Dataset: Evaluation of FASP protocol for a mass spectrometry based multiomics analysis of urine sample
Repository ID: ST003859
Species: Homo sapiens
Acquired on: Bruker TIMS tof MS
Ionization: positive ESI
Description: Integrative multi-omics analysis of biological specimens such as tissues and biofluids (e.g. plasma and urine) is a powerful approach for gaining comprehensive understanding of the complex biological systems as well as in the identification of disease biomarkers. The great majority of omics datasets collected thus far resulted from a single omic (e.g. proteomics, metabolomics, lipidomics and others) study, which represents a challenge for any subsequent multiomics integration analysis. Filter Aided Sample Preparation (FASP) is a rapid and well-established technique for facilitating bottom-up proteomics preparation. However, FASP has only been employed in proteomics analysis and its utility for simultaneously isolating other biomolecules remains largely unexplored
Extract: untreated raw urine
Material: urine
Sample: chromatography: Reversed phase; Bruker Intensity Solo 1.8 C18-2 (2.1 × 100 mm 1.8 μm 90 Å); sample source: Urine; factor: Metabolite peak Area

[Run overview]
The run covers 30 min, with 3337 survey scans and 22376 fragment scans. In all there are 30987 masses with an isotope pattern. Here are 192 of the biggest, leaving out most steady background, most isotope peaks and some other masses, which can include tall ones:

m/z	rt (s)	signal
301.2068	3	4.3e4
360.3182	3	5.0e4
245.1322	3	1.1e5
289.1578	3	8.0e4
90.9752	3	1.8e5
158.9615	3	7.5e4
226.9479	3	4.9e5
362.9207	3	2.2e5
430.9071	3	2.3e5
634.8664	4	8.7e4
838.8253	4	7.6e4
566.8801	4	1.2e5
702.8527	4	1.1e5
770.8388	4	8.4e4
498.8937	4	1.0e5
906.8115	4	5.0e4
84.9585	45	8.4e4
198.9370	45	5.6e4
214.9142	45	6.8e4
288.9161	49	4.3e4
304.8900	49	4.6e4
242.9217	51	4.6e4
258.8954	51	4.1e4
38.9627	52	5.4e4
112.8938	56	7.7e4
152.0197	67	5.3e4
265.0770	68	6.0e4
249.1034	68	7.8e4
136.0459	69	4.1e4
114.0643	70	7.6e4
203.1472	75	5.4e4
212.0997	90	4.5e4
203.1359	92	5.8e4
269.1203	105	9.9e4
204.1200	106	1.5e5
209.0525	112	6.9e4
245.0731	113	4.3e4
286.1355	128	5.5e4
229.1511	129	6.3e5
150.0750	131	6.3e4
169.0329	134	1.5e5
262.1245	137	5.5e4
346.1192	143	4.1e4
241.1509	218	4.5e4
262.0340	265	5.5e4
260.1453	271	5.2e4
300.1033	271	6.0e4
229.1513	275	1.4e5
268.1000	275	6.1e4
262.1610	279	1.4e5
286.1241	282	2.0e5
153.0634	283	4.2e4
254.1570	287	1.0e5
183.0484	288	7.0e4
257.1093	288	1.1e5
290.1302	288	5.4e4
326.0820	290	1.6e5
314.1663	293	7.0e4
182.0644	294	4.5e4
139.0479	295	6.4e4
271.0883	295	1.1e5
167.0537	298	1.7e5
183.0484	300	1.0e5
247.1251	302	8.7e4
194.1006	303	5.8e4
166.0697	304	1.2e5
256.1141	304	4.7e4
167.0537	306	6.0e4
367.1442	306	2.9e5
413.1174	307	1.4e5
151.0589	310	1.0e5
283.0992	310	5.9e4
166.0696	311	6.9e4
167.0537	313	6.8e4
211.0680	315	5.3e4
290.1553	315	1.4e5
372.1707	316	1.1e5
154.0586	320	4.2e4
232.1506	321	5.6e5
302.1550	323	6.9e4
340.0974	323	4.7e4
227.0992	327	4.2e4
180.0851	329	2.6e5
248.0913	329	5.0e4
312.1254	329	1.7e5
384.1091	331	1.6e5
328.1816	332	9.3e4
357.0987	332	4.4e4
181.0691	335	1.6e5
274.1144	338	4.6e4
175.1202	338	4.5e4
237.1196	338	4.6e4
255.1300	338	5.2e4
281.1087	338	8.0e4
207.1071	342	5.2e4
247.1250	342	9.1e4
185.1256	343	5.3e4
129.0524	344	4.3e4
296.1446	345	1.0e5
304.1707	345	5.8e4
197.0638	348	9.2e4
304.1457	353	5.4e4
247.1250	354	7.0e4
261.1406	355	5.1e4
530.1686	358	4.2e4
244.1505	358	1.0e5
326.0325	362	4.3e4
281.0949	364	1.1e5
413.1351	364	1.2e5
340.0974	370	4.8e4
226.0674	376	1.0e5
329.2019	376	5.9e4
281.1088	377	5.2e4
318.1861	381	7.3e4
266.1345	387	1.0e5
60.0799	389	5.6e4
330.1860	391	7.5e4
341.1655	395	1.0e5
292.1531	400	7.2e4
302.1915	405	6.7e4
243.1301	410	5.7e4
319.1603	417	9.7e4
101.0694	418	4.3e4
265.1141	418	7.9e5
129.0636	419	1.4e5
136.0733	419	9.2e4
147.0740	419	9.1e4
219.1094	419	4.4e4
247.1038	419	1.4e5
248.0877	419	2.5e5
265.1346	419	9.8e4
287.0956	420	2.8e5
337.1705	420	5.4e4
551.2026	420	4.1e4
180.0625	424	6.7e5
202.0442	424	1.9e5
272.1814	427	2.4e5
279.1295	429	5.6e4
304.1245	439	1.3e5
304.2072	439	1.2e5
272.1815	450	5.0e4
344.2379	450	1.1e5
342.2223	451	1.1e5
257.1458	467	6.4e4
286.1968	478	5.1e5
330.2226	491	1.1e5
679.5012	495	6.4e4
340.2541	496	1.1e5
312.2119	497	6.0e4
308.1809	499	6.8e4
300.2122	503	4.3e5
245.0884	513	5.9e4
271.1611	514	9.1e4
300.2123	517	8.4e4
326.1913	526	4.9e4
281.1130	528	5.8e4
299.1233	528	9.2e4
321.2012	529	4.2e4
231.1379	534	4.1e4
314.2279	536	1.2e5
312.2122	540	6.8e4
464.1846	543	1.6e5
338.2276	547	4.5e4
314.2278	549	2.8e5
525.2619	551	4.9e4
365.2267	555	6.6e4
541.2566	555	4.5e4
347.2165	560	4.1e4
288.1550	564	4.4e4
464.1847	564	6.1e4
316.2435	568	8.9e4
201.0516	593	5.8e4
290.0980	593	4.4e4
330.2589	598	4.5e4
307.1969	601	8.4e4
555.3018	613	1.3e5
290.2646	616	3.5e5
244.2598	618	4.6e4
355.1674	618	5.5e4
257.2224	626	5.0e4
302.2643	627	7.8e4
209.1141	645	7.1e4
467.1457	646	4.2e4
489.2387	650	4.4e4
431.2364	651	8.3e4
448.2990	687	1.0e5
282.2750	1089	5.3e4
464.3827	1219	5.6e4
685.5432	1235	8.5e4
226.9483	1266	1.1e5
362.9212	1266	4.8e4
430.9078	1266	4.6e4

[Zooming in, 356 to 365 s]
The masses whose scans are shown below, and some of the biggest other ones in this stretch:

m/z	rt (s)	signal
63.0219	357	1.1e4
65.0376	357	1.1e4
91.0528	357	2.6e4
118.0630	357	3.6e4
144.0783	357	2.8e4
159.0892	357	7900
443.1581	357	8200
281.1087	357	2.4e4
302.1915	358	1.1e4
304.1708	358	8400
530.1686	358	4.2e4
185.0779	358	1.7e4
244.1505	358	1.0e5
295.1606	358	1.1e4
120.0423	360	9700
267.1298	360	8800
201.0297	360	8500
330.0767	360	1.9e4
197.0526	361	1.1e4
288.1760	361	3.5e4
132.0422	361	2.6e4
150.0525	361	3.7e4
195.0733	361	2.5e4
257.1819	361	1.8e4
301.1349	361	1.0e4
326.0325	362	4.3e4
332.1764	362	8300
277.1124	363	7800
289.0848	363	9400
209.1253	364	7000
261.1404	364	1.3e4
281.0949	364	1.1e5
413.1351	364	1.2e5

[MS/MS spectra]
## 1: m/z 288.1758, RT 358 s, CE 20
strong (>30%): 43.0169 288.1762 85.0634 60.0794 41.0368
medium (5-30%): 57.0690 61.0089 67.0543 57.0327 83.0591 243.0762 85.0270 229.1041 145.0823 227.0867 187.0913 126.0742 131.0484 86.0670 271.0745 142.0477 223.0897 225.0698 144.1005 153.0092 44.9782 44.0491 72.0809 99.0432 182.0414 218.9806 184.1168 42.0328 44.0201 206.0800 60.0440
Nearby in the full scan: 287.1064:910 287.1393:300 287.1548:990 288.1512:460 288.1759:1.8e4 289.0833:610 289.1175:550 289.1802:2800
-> Best ion formula, uncertain: C14H26NO5+.
Peaks:
41.0368 C3H5+
42.0328 C2H4N+
43.0169 C2H3O+
44.0491 C2H6N+
57.0327 C3H5O+
57.0690 C4H9+
60.0440 C2H6NO+
60.0794 C3H10N+
67.0543 C5H7+
72.0809 C4H10N+
85.0270 C4H5O2+
85.0634 C5H9O+
99.0432 C5H7O2+
131.0484 C9H7O+
142.0477 C6H8NO3+
144.1005 C7H14NO2+
229.1041 C11H17O5+ loss of C3H9N
288.1762 precursor

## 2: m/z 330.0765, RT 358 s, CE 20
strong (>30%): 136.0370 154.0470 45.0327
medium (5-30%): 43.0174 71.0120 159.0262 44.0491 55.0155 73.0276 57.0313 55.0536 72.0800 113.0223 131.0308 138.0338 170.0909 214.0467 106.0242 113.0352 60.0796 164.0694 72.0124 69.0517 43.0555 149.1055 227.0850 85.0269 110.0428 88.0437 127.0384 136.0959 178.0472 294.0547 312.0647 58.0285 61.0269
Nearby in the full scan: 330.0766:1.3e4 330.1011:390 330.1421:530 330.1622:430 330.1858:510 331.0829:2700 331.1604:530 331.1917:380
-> Ion C13H16NO9+, likely [M+H]+ of C13H15NO9; structure open. This scan alone may not settle the call.
Peaks:
43.0174 C2H3O+
43.0555 C3H7+
44.0491 C2H6N+
45.0327 C2H5O+
55.0536 C4H7+
57.0313 C3H5O+
58.0285 C2H4NO+
60.0796 C3H10N+
61.0269 C2H5O2+
71.0120 C3H3O2+
72.0800 C4H10N+
73.0276 C3H5O2+
85.0269 C4H5O2+
110.0428 C2H8NO4+
113.0223 C5H5O3+
127.0384 C6H7O3+
136.0370 C7H6NO2+
159.0262 C6H7O5+
164.0694 C9H10NO2+
178.0472 C9H8NO3+

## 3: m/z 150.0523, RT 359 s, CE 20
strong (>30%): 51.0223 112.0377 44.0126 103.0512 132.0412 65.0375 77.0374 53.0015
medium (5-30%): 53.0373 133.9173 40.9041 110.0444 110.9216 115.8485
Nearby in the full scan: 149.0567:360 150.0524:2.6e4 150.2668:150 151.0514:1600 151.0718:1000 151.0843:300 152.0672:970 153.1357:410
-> Best ion formula, uncertain: C8H8NO2+. This scan alone may not settle the call.
Peaks:
44.0126 CH2NO+
51.0223 C4H3+ loss of C4H5NO2
53.0015 C3HO+ loss of C5H7NO
53.0373 C4H5+ loss of C4H3NO2
65.0375 C5H5+ loss of C3H3NO2
77.0374 C6H5+ loss of C2H3NO2
112.0377 C5H6NO2+ loss of C3H2

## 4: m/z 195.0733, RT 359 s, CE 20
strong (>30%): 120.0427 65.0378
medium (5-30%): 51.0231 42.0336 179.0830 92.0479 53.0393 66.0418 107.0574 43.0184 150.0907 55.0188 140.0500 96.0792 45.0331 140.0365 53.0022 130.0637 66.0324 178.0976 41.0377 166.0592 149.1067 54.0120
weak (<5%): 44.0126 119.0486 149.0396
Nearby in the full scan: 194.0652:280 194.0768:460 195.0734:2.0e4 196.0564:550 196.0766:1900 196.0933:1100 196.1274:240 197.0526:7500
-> Tentatively 4-Aminohippuric acid, Nc1ccc(C(=O)NCC(=O)O)cc1 (C9H10N2O3, [M+H]+). This scan alone may not settle the call.
Chance of each structure for C9H10N2O3 [M+H]+:
4-Aminohippuric acid, Nc1ccc(C(=O)NCC(=O)O)cc1 57%
4-pyridylacetylglycine, O=C(O)CNC(=O)Cc1ccncc1 3%
something else 40%
Peaks:
41.0377 C3H5+
42.0336 C2H4N+
43.0184 C2H3O+
44.0126 CH2NO+
45.0331 C2H5O+
51.0231 C4H3+
53.0022 C3HO+
53.0393 C4H5+
55.0188 C3H3O+
65.0378 C5H5+
66.0324 C4H4N+
92.0479 C6H6N+
96.0792 C6H10N+ loss of C3HNO3
119.0486 C8H7O+ loss of CH4N2O2
120.0427 C7H6NO+ loss of C2H5NO2

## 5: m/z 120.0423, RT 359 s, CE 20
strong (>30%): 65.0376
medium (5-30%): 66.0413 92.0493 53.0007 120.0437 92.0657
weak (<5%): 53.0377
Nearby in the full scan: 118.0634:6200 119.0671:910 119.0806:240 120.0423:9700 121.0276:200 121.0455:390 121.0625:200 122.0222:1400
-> Comes out with scan 4, whose fragments include this mass, so it may be a piece formed before the scan. From this scan alone: Composition C7H6NO+; not identified further.
Peaks:
53.0007 C3HO+ loss of C4H5N
65.0376 C5H5+ loss of C2HNO
92.0493 C6H6N+ loss of CO
120.0437 precursor

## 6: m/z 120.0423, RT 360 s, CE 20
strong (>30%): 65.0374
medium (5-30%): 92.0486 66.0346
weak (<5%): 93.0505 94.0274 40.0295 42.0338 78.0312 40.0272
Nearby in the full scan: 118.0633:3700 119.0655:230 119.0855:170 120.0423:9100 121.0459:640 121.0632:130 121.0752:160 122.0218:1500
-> Comes out with scan 4, whose fragments include this mass, so it may be a piece formed before the scan. Going by this scan only: Ion C7H6NO+, likely [M+H]+ of C7H5NO; structure open. This scan alone may not settle the call.
Chance of each structure:
Benzoxazole, c1ccc2ocnc2c1 as [M+H]+ 32%
2-Aminobenzoic acid, Nc1ccccc1C(=O)O as [M+H-H2O]+ 6%
Benzisoxazole, c1ccc2oncc2c1 as [M+H]+ 4%
Anthranil, c1ccc2nocc2c1 as [M+H]+ 3%
something else 55%
Peaks:
65.0374 C5H5+ loss of C2HNO
66.0346 C4H4N+ loss of C3H2O
92.0486 C6H6N+ loss of CO
94.0274 C5H4NO+ loss of C2H2

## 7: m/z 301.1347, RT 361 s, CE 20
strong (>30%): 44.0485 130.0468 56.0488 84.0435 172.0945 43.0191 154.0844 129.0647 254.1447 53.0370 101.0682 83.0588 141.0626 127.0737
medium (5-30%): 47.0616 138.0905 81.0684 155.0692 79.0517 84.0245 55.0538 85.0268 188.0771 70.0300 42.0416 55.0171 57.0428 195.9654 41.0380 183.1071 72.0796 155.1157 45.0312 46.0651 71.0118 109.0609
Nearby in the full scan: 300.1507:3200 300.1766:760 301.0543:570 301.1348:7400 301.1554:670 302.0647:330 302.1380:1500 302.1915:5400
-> Best ion formula, uncertain: C13H21N2O6+. This scan alone may not settle the call.
Peaks:
41.0380 C3H5+
43.0191 C2H3O+
44.0485 C2H6N+
46.0651 C2H8N+
53.0370 C4H5+
55.0171 C3H3O+
55.0538 C4H7+
56.0488 C3H6N+
57.0428 C2H5N2+
70.0300 C3H4NO+
71.0118 C3H3O2+
72.0796 C4H10N+
81.0684 C6H9+
83.0588 C4H7N2+
84.0435 C4H6NO+
85.0268 C4H5O2+
109.0609 C2H9N2O3+
127.0737 C7H11O2+
129.0647 C5H9N2O2+
138.0905 C8H12NO+
154.0844 C8H12NO2+
155.0692 C8H11O3+
155.1157 C8H15N2O+
172.0945 C8H14NO3+

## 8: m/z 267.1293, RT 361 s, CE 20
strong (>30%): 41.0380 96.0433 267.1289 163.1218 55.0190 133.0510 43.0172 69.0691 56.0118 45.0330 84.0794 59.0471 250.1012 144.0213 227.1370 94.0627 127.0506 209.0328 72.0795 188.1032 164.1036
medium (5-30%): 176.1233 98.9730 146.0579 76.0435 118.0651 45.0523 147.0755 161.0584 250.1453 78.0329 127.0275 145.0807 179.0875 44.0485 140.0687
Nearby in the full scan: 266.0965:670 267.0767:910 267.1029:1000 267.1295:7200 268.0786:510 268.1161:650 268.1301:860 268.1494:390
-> Neutral losses: NH3 to 250.1012. Candidate ion formulas, none certain: C13H19N2O4+ 0.57. Top candidate: [M+H]+ of C13H18N2O4. If C13H19N2O4+: fragment formulas: 163.1218 C10H15N2+, 161.0584 C10H9O2+, 147.0755 C5H11N2O3+, 146.0579 C9H8NO+, 140.0687 C7H10NO2+, 127.0506 C5H7N2O2+, 118.0651 C8H8N+, 96.0433 C5H6NO+, 84.0794 C5H10N+, 78.0329 C5H4N+, 72.0795 C4H10N+, 69.0691 C5H9+, 59.0471 C3H7O+, 56.0118 C2H2NO+, 55.0190 C3H3O+, 45.0330 C2H5O+, 44.0485 C2H6N+, 43.0172 C2H3O+, 41.0380 C3H5+. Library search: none.

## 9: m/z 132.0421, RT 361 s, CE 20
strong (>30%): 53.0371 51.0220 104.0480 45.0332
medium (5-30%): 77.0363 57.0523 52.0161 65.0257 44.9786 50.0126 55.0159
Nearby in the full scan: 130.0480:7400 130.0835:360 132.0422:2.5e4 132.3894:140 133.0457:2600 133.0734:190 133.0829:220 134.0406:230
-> Ion C8H6NO+, likely [M+H]+ of C8H5NO; structure open. This scan alone may not settle the call.
Chance of each structure for C8H5NO [M+H]+:
Benzoyl cyanide, N#CC(=O)c1ccccc1 24%
4,5-didehydro-2,3-dihydroisoindol-1-one, O=C1NCc2c#cccc21 6%
4-cyanobenzaldehyde, N#Cc1ccc(C=O)cc1 5%
something else 65%
Peaks:
51.0220 C4H3+ loss of C4H3NO
52.0161 C3H2N+ loss of C5H4O
55.0159 C3H3O+ loss of C5H3N
77.0363 C6H5+ loss of C2HNO
104.0480 C7H6N+ loss of CO

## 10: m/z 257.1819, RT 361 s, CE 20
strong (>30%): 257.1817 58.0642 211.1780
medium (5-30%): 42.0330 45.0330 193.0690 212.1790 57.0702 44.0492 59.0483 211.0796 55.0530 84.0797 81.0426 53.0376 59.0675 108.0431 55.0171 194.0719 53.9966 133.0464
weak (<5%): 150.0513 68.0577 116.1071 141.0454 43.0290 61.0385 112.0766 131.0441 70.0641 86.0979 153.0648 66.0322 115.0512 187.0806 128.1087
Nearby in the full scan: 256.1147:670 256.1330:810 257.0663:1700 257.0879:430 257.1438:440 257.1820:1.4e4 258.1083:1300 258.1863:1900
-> Best ion formula, uncertain: C13H25N2O3+. This scan alone may not settle the call.
Peaks:
42.0330 C2H4N+
44.0492 C2H6N+
45.0330 C2H5O+
53.0376 C4H5+
53.9966 C2NO+
55.0171 C3H3O+
55.0530 C4H7+
57.0702 C4H9+
58.0642 C3H8N+
59.0483 C3H7O+
66.0322 C4H4N+
70.0641 C4H8N+
81.0426 C4H5N2+
84.0797 C5H10N+
86.0979 C5H12N+
108.0431 C6H6NO+
112.0766 C6H10NO+
115.0512 C4H7N2O2+
116.1071 C6H14NO+
131.0441 C4H7N2O3+
211.1780 C12H23N2O+ loss of CH2O2
257.1817 precursor

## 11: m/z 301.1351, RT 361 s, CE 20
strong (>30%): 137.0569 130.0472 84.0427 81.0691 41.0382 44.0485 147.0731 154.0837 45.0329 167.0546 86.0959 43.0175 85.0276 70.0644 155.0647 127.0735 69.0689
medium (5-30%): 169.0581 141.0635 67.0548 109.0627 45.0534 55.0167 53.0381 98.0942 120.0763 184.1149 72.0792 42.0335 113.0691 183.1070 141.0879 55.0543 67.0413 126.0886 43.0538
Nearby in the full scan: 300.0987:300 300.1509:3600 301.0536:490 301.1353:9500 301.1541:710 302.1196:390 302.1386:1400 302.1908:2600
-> Best ion formula, uncertain: C13H21N2O6+. This scan alone may not settle the call.
Peaks:
41.0382 C3H5+
42.0335 C2H4N+
43.0175 C2H3O+
43.0538 C3H7+
44.0485 C2H6N+
45.0329 C2H5O+
53.0381 C4H5+
55.0167 C3H3O+
55.0543 C4H7+
67.0548 C5H7+
69.0689 C5H9+
70.0644 C4H8N+
72.0792 C4H10N+
81.0691 C6H9+
84.0427 C4H6NO+
85.0276 C4H5O2+
86.0959 C5H12N+
98.0942 C6H12N+
109.0627 C7H9O+
113.0691 C5H9N2O+
127.0735 C7H11O2+
141.0635 C6H9N2O2+
154.0837 C8H12NO2+
155.0647 C3H11N2O5+
167.0546 C5H11O6+
169.0581 C7H9N2O3+

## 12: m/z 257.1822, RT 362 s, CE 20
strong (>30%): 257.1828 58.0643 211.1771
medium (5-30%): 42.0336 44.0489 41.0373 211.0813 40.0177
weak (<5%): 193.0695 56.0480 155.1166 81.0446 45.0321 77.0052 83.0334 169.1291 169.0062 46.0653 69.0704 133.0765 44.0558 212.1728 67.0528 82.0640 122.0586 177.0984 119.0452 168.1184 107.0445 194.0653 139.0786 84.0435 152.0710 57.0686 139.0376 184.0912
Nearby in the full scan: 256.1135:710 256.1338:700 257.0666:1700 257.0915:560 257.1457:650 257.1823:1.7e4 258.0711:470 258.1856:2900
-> Best ion formula, uncertain: C13H25N2O3+. This scan alone may not settle the call.
Peaks:
40.0177 C2H2N+
41.0373 C3H5+
42.0336 C2H4N+
44.0489 C2H6N+
45.0321 C2H5O+
46.0653 C2H8N+
56.0480 C3H6N+
57.0686 C4H9+
58.0643 C3H8N+
67.0528 C5H7+
69.0704 C5H9+
81.0446 C4H5N2+
82.0640 C5H8N+
84.0435 C4H6NO+
107.0445 C2H7N2O3+
119.0452 C3H7N2O3+
122.0586 C7H8NO+
133.0765 C8H9N2+
139.0376 C7H7O3+
155.1166 C8H15N2O+
211.1771 C12H23N2O+ loss of CH2O2
257.1828 precursor

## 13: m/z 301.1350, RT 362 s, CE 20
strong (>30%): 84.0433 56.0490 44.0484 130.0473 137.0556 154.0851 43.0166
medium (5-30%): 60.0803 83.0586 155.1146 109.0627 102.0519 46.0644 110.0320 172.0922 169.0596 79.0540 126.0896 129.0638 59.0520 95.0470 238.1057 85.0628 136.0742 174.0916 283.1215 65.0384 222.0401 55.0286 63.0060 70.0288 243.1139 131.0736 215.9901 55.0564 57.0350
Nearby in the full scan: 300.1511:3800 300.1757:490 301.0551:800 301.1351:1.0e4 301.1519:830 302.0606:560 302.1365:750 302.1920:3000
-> Best ion formula, uncertain: C13H21N2O6+. This scan alone may not settle the call.
Peaks:
43.0166 C2H3O+
44.0484 C2H6N+
46.0644 C2H8N+
55.0286 C2H3N2+
56.0490 C3H6N+
57.0350 C3H5O+
60.0803 C3H10N+
63.0060 CH3O3+
65.0384 C5H5+
70.0288 C3H4NO+
79.0540 C6H7+
83.0586 C4H7N2+
84.0433 C4H6NO+
85.0628 C5H9O+
95.0470 C6H7O+
109.0627 C7H9O+
126.0896 C7H12NO+
129.0638 C5H9N2O2+
130.0473 C5H8NO3+
136.0742 C8H10NO+
137.0556 C3H9N2O4+
154.0851 C8H12NO2+
169.0596 C7H9N2O3+
174.0916 C11H12NO+
238.1057 C12H16NO4+ loss of CH5NO2

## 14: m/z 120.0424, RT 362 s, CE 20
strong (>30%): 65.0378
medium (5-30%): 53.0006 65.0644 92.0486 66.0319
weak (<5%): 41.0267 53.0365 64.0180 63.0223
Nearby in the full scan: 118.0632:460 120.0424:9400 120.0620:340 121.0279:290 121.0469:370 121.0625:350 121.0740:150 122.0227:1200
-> Elutes with scan 4, whose fragments include this mass, so it may be a piece formed before the scan. Going by this scan only: Composition C7H6NO+; not identified further.
Peaks:
53.0006 C3HO+ loss of C4H5N
65.0378 C5H5+ loss of C2HNO
66.0319 C4H4N+ loss of C3H2O
92.0486 C6H6N+ loss of CO

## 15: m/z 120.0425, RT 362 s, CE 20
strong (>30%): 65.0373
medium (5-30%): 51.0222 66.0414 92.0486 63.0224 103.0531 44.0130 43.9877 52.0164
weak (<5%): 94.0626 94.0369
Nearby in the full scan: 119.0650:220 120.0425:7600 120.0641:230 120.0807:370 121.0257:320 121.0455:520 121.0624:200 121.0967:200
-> Appears at about the same time as scan 4, whose fragments include this mass, so it may be a piece broken off in the ion source. From this scan alone: Ion C7H6NO+, likely [M+H]+ of C7H5NO; structure open.
Chance of each structure:
Benzisoxazole, c1ccc2oncc2c1 as [M+H]+ 18%
Benzoxazole, c1ccc2ocnc2c1 as [M+H]+ 9%
Anthranil, c1ccc2nocc2c1 as [M+H]+ 6%
2-Aminobenzoic acid, Nc1ccccc1C(=O)O as [M+H-H2O]+ 3%
something else 64%
Peaks:
44.0130 CH2NO+ loss of C6H4
51.0222 C4H3+ loss of C3H3NO
52.0164 C3H2N+ loss of C4H4O
63.0224 C5H3+ loss of C2H3NO
65.0373 C5H5+ loss of C2HNO
92.0486 C6H6N+ loss of CO

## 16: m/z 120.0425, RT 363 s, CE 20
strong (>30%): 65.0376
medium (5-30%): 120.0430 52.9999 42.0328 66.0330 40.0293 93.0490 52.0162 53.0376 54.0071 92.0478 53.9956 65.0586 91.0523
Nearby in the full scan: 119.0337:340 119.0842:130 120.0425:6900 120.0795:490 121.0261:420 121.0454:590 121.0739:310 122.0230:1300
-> Elutes with scan 4, whose fragments include this mass, so it may be a piece formed before the scan. Going by this scan only: Composition C7H6NO+; not identified further.
Peaks:
52.0162 C3H2N+ loss of C4H4O
53.0376 C4H5+ loss of C3HNO
53.9956 C2NO+ loss of C5H6
65.0376 C5H5+ loss of C2HNO
66.0330 C4H4N+ loss of C3H2O
92.0478 C6H6N+ loss of CO
120.0430 precursor

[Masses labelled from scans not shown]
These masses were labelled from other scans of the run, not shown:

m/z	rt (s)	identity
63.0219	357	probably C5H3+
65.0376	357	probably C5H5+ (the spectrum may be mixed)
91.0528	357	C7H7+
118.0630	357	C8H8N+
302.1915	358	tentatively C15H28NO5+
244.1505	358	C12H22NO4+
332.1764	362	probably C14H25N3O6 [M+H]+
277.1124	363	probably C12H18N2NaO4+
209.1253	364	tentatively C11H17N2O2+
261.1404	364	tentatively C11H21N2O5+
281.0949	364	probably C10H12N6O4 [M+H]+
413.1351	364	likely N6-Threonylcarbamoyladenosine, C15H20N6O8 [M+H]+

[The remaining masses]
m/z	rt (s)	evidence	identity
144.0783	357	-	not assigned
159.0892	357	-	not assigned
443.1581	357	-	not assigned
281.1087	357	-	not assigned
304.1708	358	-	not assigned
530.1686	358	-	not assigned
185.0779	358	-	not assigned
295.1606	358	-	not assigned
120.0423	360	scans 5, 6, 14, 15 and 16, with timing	C7H6NO+, probably an in-source fragment of the molecule that gives 195.0733 (tentatively 4-Aminohippuric acid)
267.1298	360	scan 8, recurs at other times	not assigned (perhaps background, or a peak's tail)
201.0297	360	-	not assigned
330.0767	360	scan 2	probably C13H15NO9 [M+H]+
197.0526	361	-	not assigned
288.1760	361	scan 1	tentatively C14H26NO5+
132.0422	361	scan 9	probably C8H5NO [M+H]+
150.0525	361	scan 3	tentatively C8H8NO2+
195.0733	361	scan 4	tentatively 4-Aminohippuric acid, C9H10N2O3 [M+H]+
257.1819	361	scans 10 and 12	tentatively C13H25N2O3+
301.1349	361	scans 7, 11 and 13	tentatively C13H21N2O6+
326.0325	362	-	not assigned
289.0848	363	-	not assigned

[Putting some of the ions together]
- At 361 s, 2 masses probably come from one molecule, tentatively 4-Aminohippuric acid (C9H10N2O3): 195.0733 [M+H]+ and 120.0423 fragment.